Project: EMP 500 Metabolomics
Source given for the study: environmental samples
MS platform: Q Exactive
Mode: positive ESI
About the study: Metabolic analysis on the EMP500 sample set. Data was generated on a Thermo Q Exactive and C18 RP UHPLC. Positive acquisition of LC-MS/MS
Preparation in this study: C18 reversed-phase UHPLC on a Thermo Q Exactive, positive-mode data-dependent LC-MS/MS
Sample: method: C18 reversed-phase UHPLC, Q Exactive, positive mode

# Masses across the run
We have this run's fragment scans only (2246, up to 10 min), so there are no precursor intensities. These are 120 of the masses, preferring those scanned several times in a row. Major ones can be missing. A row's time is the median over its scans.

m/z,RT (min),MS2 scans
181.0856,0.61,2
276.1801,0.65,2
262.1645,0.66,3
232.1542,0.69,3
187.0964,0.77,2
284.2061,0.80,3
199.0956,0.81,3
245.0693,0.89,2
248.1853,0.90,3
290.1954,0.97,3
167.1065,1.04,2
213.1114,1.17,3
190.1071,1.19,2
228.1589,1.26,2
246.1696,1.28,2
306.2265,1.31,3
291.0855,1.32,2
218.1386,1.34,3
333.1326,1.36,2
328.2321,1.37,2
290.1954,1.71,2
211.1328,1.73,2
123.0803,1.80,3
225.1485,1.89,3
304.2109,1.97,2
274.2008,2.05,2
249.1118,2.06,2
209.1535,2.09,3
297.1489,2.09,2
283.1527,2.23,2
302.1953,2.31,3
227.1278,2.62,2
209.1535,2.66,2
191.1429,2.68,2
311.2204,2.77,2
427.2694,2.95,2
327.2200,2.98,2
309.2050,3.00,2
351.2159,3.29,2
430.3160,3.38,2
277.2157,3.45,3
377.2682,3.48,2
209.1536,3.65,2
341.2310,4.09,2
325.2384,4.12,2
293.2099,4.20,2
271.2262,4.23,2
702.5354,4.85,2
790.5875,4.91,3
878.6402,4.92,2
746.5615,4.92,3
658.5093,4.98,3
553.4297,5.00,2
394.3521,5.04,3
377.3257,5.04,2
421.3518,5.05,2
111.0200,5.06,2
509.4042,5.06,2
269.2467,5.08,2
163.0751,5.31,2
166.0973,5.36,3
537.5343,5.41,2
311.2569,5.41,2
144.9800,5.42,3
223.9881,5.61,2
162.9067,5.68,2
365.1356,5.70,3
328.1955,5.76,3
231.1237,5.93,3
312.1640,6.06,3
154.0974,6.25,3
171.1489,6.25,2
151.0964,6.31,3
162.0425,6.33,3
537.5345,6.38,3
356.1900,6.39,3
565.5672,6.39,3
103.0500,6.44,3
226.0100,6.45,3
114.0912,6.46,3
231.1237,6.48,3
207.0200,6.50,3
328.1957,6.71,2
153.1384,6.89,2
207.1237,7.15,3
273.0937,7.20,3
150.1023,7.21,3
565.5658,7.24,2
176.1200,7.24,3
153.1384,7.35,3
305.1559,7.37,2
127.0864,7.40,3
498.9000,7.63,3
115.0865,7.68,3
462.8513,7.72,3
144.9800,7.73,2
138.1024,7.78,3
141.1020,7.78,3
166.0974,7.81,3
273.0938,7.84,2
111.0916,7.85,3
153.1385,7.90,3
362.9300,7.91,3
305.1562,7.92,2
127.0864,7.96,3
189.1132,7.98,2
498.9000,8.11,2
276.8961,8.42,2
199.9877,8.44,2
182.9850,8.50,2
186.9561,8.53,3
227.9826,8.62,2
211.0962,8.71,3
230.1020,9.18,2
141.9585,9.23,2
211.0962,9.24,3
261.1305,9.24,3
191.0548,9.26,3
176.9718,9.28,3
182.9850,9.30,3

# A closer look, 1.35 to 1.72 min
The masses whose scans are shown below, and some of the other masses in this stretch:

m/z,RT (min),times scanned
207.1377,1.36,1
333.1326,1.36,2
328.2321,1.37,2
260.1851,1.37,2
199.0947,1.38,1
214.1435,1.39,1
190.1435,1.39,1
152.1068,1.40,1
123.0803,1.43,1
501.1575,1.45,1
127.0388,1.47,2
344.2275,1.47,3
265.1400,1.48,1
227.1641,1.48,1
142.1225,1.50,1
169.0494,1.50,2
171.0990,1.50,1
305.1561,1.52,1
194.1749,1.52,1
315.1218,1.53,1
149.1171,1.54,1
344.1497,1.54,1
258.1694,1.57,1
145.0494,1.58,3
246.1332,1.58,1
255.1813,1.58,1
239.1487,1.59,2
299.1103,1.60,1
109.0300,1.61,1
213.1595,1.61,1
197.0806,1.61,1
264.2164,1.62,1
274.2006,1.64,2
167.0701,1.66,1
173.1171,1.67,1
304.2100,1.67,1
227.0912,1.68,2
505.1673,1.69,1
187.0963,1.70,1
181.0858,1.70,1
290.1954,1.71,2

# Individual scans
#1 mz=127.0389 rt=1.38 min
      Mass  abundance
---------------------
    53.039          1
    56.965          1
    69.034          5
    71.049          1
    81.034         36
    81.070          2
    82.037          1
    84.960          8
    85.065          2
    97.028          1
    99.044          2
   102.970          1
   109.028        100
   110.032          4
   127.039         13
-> The ion is C6H7O3+.
Peak assignments: 69.034 = C4H5O+ (C2H2O2 lost) | 81.034 = C5H5O+ (CH2O2 lost) | 109.028 = C6H5O2+ (H2O lost) | 127.039 = C6H7O3+ (precursor)

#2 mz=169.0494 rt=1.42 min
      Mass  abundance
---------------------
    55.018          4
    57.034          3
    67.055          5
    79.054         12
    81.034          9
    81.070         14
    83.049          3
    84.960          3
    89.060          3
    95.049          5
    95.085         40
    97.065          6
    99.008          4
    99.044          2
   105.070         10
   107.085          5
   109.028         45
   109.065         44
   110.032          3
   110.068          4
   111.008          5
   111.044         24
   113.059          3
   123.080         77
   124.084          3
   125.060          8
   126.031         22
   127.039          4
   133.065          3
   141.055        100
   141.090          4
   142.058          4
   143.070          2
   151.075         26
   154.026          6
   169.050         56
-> Likely formula C8H8O4 ([M+H]+, ion C8H9O4+).
Peak assignments: 67.055 = C5H7+ | 79.054 = C6H7+ (C2H2O4 lost) | 81.034 = C5H5O+ (C3H4O3 lost) | 81.070 = C6H9+ (C2O4 lost) | 95.049 = C6H7O+ (C2H2O3 lost) | 97.065 = C6H9O+ (C2O3 lost) | 99.008 = C4H3O3+ (C4H6O lost) | 109.028 = C6H5O2+ (C2H4O2 lost) | 111.008 = C5H3O3+ (C3H6O lost) | 111.044 = C6H7O2+ (C2H2O2 lost) | 125.060 = C7H9O2+ (CO2 lost) | 126.031 = C6H6O3+• | 127.039 = C6H7O3+ (C2H2O lost) | 141.055 = C7H9O3+ (CO lost) | 169.050 = C8H9O4+ (precursor)
Candidates for C8H8O4 [M+H]+, with the chance of each: 0.18 2,6-Dimethoxyquinone, COC1=CC(=O)C=C(OC)C1=O | 0.14 2,5-Dimethoxy-1,4-benzoquinone, COC1=CC(=O)C(OC)=CC1=O | 0.05 4,5-dimethoxycyclohexa-3,5-diene-1,2-dione, COC1=CC(=O)C(=O)C=C1OC | 0.04 3,5-dimethoxycyclohexa-3,5-diene-1,2-dione, COC1=CC(=O)C(=O)C(OC)=C1 | 0.59 something else

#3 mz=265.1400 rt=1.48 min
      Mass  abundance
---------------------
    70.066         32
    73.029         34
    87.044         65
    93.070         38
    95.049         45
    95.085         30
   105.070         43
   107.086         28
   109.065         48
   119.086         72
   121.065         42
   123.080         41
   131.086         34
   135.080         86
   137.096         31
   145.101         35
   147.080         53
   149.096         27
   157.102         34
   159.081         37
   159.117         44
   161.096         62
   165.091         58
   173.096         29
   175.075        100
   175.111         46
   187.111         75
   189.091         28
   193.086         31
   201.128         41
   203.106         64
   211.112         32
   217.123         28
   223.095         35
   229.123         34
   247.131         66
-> Losses from the precursor: H2O to 247.131. Low-mass fragments fit 107.086 C8H11+, 95.085 C7H11+, 93.070 C7H9+, 87.044 C4H7O2+, 73.029 C3H5O2+, 70.066 C4H8N+. Commonly read as 70.066 (proline immonium), though other structures fit. No confident formula. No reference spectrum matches.

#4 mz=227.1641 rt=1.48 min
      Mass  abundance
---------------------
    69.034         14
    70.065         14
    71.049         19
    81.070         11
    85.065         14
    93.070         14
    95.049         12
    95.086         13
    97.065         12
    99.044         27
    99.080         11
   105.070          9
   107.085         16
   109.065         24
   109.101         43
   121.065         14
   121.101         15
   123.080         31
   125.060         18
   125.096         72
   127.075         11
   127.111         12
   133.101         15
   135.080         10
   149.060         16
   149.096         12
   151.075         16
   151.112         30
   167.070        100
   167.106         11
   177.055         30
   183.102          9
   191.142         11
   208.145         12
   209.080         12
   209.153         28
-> Losses from the precursor: H2O to 209.153, 2 H2O to 191.142. Low-mass fragments fit 121.101 C9H13+, 109.101 C8H13+, 107.085 C8H11+, 95.086 C7H11+, 93.070 C7H9+, 81.070 C6H9+, 71.049 C4H7O+, 69.034 C4H5O+. No confident formula. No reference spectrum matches.

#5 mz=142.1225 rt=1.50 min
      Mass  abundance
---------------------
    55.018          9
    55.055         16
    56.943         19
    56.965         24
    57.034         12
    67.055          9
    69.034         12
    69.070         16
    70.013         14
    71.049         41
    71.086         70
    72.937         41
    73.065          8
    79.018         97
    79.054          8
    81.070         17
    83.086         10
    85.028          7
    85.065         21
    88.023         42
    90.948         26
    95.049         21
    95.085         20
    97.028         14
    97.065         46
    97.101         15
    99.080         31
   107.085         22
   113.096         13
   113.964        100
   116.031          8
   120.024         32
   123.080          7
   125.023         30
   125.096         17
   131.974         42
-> The ion is C8H16NO+. Possibly formed in the source. Much of the strong signal is not assigned to this ion.

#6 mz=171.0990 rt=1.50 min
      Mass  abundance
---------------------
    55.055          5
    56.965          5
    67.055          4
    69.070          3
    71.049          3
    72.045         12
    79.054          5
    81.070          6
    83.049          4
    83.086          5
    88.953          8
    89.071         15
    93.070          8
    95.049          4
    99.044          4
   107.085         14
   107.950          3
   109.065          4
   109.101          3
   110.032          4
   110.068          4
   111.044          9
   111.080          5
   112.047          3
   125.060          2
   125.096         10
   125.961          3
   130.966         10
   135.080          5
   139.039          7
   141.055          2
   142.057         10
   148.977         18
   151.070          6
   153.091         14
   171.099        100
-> The ion is C7H16NaO3+. This ion alone may not settle the call.

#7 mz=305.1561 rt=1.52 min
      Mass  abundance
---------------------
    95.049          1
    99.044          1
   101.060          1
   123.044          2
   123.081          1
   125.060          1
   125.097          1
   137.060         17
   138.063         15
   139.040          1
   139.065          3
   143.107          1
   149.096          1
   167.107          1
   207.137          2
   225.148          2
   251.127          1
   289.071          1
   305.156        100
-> The ion is C12H26NaO7+. This ion alone may not settle the call.

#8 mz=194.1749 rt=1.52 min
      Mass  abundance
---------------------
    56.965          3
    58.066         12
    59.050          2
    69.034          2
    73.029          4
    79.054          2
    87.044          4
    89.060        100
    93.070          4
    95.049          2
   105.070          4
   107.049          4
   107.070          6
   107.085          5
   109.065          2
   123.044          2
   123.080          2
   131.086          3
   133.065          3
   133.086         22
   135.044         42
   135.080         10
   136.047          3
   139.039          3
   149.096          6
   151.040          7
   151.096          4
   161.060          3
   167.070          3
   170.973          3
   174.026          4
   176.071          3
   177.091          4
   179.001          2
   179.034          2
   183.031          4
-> Best ion formula, uncertain: C9H24NO3+. The call may need more than this one scan.
Peak assignments: 87.044 = C4H7O2+ | 89.060 = C4H9O2+ | 107.070 = C4H11O3+ (C5H13N lost)

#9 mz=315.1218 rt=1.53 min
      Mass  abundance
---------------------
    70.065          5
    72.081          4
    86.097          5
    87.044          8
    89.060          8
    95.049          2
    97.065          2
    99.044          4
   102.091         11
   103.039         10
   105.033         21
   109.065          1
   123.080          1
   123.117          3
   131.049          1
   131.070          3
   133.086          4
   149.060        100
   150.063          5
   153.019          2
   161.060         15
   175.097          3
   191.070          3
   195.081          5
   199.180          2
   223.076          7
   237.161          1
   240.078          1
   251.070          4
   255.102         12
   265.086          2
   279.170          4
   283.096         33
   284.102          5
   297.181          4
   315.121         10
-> Likely formula C18H18O5 ([M+H]+, ion C18H19O5+).
Peak assignments: 87.044 = C4H7O2+ | 99.044 = C5H7O2+ | 103.039 = C4H7O3+ | 105.033 = C7H5O+ | 149.060 = C9H9O2+ | 161.060 = C10H9O2+ | 195.081 = C14H11O+ | 223.076 = C15H11O2+ (C3H8O3 lost) | 255.102 = C16H15O3+ (C2H4O2 lost) | 283.096 = C17H15O4+ (CH4O lost) | 315.121 = C18H19O5+ (precursor)
Candidates for C18H18O5 [M+H]+, with the chance of each: 0.20 Diethylene glycol dibenzoate, O=C(OCCOCCOC(=O)c1ccccc1)c1ccccc1 | 0.08 COc1ccc2c(c1)OC1c3cc(OC)c(OC)cc3OCC21 | 0.03 COc1ccc2c(c1)OCC1c3cc(OC)c(OC)cc3OC21 | 0.69 something else

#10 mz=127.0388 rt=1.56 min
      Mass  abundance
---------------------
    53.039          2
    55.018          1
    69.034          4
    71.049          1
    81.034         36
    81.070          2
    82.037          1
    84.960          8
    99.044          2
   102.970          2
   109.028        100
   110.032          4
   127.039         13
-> The ion is C6H7O3+.
Peak assignments: 69.034 = C4H5O+ (C2H2O2 lost) | 81.034 = C5H5O+ (CH2O2 lost) | 109.028 = C6H5O2+ (H2O lost) | 127.039 = C6H7O3+ (precursor)

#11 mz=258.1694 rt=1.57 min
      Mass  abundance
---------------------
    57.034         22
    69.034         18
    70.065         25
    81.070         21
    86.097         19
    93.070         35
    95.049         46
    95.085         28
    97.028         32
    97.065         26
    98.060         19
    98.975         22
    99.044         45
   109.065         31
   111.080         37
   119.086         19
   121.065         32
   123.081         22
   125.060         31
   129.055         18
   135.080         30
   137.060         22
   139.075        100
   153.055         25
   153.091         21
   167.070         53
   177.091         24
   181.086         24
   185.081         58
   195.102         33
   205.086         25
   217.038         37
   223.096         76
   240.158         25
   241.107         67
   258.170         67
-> Best ion formula, uncertain: C13H24NO4+.
Peak assignments: 57.034 = C3H5O+ | 69.034 = C4H5O+ | 81.070 = C6H9+ | 93.070 = C7H9+ | 95.049 = C6H7O+ | 95.085 = C7H11+ | 97.028 = C5H5O2+ | 97.065 = C6H9O+ | 99.044 = C5H7O2+ | 109.065 = C7H9O+ | 111.080 = C7H11O+ | 119.086 = C9H11+ | 121.065 = C8H9O+ | 123.081 = C8H11O+ | 125.060 = C7H9O2+ | 129.055 = C6H9O3+ | 135.080 = C9H11O+ | 137.060 = C8H9O2+ | 139.075 = C8H11O2+ | 153.091 = C9H13O2+ | 177.091 = C11H13O2+ | 181.086 = C10H13O3+ | 185.081 = C9H13O4+ (C4H11N lost) | 195.102 = C11H15O3+ | 240.158 = C13H22NO3+ (H2O lost) | 258.170 = C13H24NO4+ (precursor)

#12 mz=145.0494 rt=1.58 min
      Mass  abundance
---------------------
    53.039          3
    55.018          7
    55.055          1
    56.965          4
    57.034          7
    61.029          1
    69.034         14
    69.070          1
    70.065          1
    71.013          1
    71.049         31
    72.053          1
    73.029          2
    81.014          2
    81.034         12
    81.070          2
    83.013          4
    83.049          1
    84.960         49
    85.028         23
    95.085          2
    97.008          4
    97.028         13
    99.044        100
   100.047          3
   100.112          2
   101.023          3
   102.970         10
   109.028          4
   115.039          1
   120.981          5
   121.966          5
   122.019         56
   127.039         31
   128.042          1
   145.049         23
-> Best ion formula, uncertain: C6H9O4+.
Peak assignments: 55.018 = C3H3O+ (C3H6O3 lost) | 57.034 = C3H5O+ (C3H4O3 lost) | 69.034 = C4H5O+ (C2H4O3 lost) | 71.049 = C4H7O+ (C2H2O3 lost) | 81.034 = C5H5O+ (CH2O2 + H2O lost) | 83.013 = C4H3O2+ (C2H6O2 lost) | 85.028 = C4H5O2+ (C2H4O2 lost) | 97.028 = C5H5O2+ (CH4O2 lost) | 99.044 = C5H7O2+ (CH2O2 lost) | 127.039 = C6H7O3+ (H2O lost) | 145.049 = C6H9O4+ (precursor)

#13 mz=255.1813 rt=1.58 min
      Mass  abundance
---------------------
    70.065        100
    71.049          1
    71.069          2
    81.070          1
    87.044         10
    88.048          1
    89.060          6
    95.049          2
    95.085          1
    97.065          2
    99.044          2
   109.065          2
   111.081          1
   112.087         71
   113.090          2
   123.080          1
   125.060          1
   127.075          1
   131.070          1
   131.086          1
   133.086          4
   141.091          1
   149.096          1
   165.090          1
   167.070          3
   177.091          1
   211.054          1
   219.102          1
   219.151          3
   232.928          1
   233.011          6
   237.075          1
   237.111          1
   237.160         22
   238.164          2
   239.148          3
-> Best ion formula, uncertain: C12H23N4O2+.
Peak assignments: 70.065 = C4H8N+ | 87.044 = C4H7O2+ | 112.087 = C5H10N3+

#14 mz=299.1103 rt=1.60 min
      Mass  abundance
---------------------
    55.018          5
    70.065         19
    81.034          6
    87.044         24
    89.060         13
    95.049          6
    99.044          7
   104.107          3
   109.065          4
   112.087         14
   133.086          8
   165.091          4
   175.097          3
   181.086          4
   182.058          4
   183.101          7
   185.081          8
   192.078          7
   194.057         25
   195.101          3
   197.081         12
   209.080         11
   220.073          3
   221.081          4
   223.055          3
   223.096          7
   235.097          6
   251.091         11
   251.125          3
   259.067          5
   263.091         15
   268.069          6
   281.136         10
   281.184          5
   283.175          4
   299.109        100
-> Losses from the precursor: CH5N to 268.069, 2 H2O to 263.091. Low-mass fragments fit 104.107 C5H14NO+, 89.060 C4H9O2+, 87.044 C4H7O2+, 70.065 C4H8N+, 55.018 C3H3O+. Commonly read as 89.060 (polyethylene glycol unit), 70.065 (proline immonium), though other structures fit. No confident formula. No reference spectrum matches.

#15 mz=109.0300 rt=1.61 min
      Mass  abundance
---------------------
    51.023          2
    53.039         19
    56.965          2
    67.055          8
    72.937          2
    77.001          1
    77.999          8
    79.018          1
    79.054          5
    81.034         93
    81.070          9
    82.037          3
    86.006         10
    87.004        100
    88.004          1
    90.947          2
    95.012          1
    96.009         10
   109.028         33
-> Likely formula C6H4O2 ([M+H]+, ion C6H5O2+).
Peak assignments: 53.039 = C4H5+ (C2O2 lost) | 81.034 = C5H5O+ (CO lost) | 109.028 = C6H5O2+ (precursor)
Candidates for C6H4O2 [M+H]+, with the chance of each: 0.30 1,4-benzoquinone, O=C1C=CC(=O)C=C1 | 0.07 1,2-Benzoquinone, O=C1C=CC=CC1=O | 0.04 7-oxabicyclo[2.2.1]hepta-3,5-dien-2-one, O=C1C=C2C=CC1O2 | 0.59 something else

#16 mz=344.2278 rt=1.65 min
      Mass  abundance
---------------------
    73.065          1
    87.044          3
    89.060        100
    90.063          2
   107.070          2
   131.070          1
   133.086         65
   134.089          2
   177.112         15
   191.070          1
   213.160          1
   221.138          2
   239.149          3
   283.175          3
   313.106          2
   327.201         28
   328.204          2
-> heptaethylene glycol, OCCOCCOCCOCCOCCOCCOCCO; C14H30O8, [M+NH4]+. No standard was run.
Peak assignments: 89.060 = C4H9O2+ | 133.086 = C6H13O3+ | 177.112 = C8H17O4+ | 327.201 = C14H31O8+ (NH3 lost)
Candidates for C14H30O8 [M+NH4]+, with the chance of each: 0.96 heptaethylene glycol, OCCOCCOCCOCCOCCOCCOCCO | 0.04 something else

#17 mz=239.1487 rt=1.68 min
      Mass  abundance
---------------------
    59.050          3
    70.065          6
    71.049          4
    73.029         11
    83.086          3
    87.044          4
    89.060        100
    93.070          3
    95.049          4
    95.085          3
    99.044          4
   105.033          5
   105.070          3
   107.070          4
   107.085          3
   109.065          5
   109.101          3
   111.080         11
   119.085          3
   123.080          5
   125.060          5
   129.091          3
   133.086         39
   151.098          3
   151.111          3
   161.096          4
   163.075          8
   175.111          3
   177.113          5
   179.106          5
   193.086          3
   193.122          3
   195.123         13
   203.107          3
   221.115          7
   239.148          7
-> Likely pentaethylene glycol, OCCOCCOCCOCCOCCO (C10H22O6, [M+H]+). Class: Organooxygen compounds.
Peak assignments: 73.029 = C3H5O2+ | 89.060 = C4H9O2+ | 95.049 = C6H7O+ | 99.044 = C5H7O2+ | 105.033 = C7H5O+ | 109.065 = C7H9O+ | 111.080 = C7H11O+ | 123.080 = C8H11O+ | 125.060 = C7H9O2+ | 133.086 = C6H13O3+ | 177.113 = C8H17O4+ (C2H6O2 lost) | 195.123 = C8H19O5+ (C2H4O lost) | 239.148 = C10H23O6+ (precursor)
Candidates for C10H22O6 [M+H]+, with the chance of each: 0.74 pentaethylene glycol, OCCOCCOCCOCCOCCO | 0.26 something else

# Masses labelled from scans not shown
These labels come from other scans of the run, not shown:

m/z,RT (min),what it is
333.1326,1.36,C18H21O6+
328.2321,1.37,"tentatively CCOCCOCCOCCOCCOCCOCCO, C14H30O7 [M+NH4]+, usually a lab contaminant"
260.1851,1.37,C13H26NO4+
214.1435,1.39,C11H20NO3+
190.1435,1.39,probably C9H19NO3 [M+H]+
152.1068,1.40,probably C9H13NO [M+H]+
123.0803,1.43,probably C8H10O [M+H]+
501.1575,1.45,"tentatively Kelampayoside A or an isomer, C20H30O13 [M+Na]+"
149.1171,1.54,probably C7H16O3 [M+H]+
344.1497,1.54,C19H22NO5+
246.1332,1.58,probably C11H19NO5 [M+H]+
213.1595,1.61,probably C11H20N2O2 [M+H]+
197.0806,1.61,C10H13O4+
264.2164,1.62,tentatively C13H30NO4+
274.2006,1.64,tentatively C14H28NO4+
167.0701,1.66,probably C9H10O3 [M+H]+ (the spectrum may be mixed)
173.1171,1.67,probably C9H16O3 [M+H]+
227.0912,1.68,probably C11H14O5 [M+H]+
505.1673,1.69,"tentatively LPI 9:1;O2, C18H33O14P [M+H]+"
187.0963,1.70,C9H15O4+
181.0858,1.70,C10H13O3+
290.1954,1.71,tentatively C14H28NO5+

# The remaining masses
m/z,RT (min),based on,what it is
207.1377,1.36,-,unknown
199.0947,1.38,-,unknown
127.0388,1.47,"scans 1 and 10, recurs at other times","C6H7O3+ (perhaps background, or a peak's tail)"
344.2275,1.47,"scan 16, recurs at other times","heptaethylene glycol, C14H30O8 [M+NH4]+, usually a lab contaminant (perhaps background, or a peak's tail)"
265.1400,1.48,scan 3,unknown
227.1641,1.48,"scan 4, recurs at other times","unknown (perhaps background, or a peak's tail)"
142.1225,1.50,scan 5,probably C8H16NO+ (the spectrum may be mixed)
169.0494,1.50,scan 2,probably C8H8O4 [M+H]+
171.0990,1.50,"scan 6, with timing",probably [M+Na]+ of the molecule that gives 149.1171 (C7H16O3)
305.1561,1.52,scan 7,probably C12H26NaO7+
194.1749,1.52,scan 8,tentatively C9H24NO3+
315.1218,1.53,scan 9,probably C18H18O5 [M+H]+
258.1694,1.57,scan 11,tentatively C13H24NO4+
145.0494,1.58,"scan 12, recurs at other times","tentatively C6H9O4+ (perhaps background, or a peak's tail)"
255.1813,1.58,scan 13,tentatively C12H23N4O2+
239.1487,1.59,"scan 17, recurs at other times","likely pentaethylene glycol, C10H22O6 [M+H]+, usually a lab contaminant (perhaps background, or a peak's tail)"
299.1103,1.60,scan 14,unknown
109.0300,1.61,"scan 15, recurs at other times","probably C6H4O2 [M+H]+ (perhaps background, or a peak's tail)"
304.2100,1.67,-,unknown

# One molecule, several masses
- At 1.54 min, 2 masses probably come from one molecule, C7H16O3: 149.1171 [M+H]+ and 171.0990 [M+Na]+.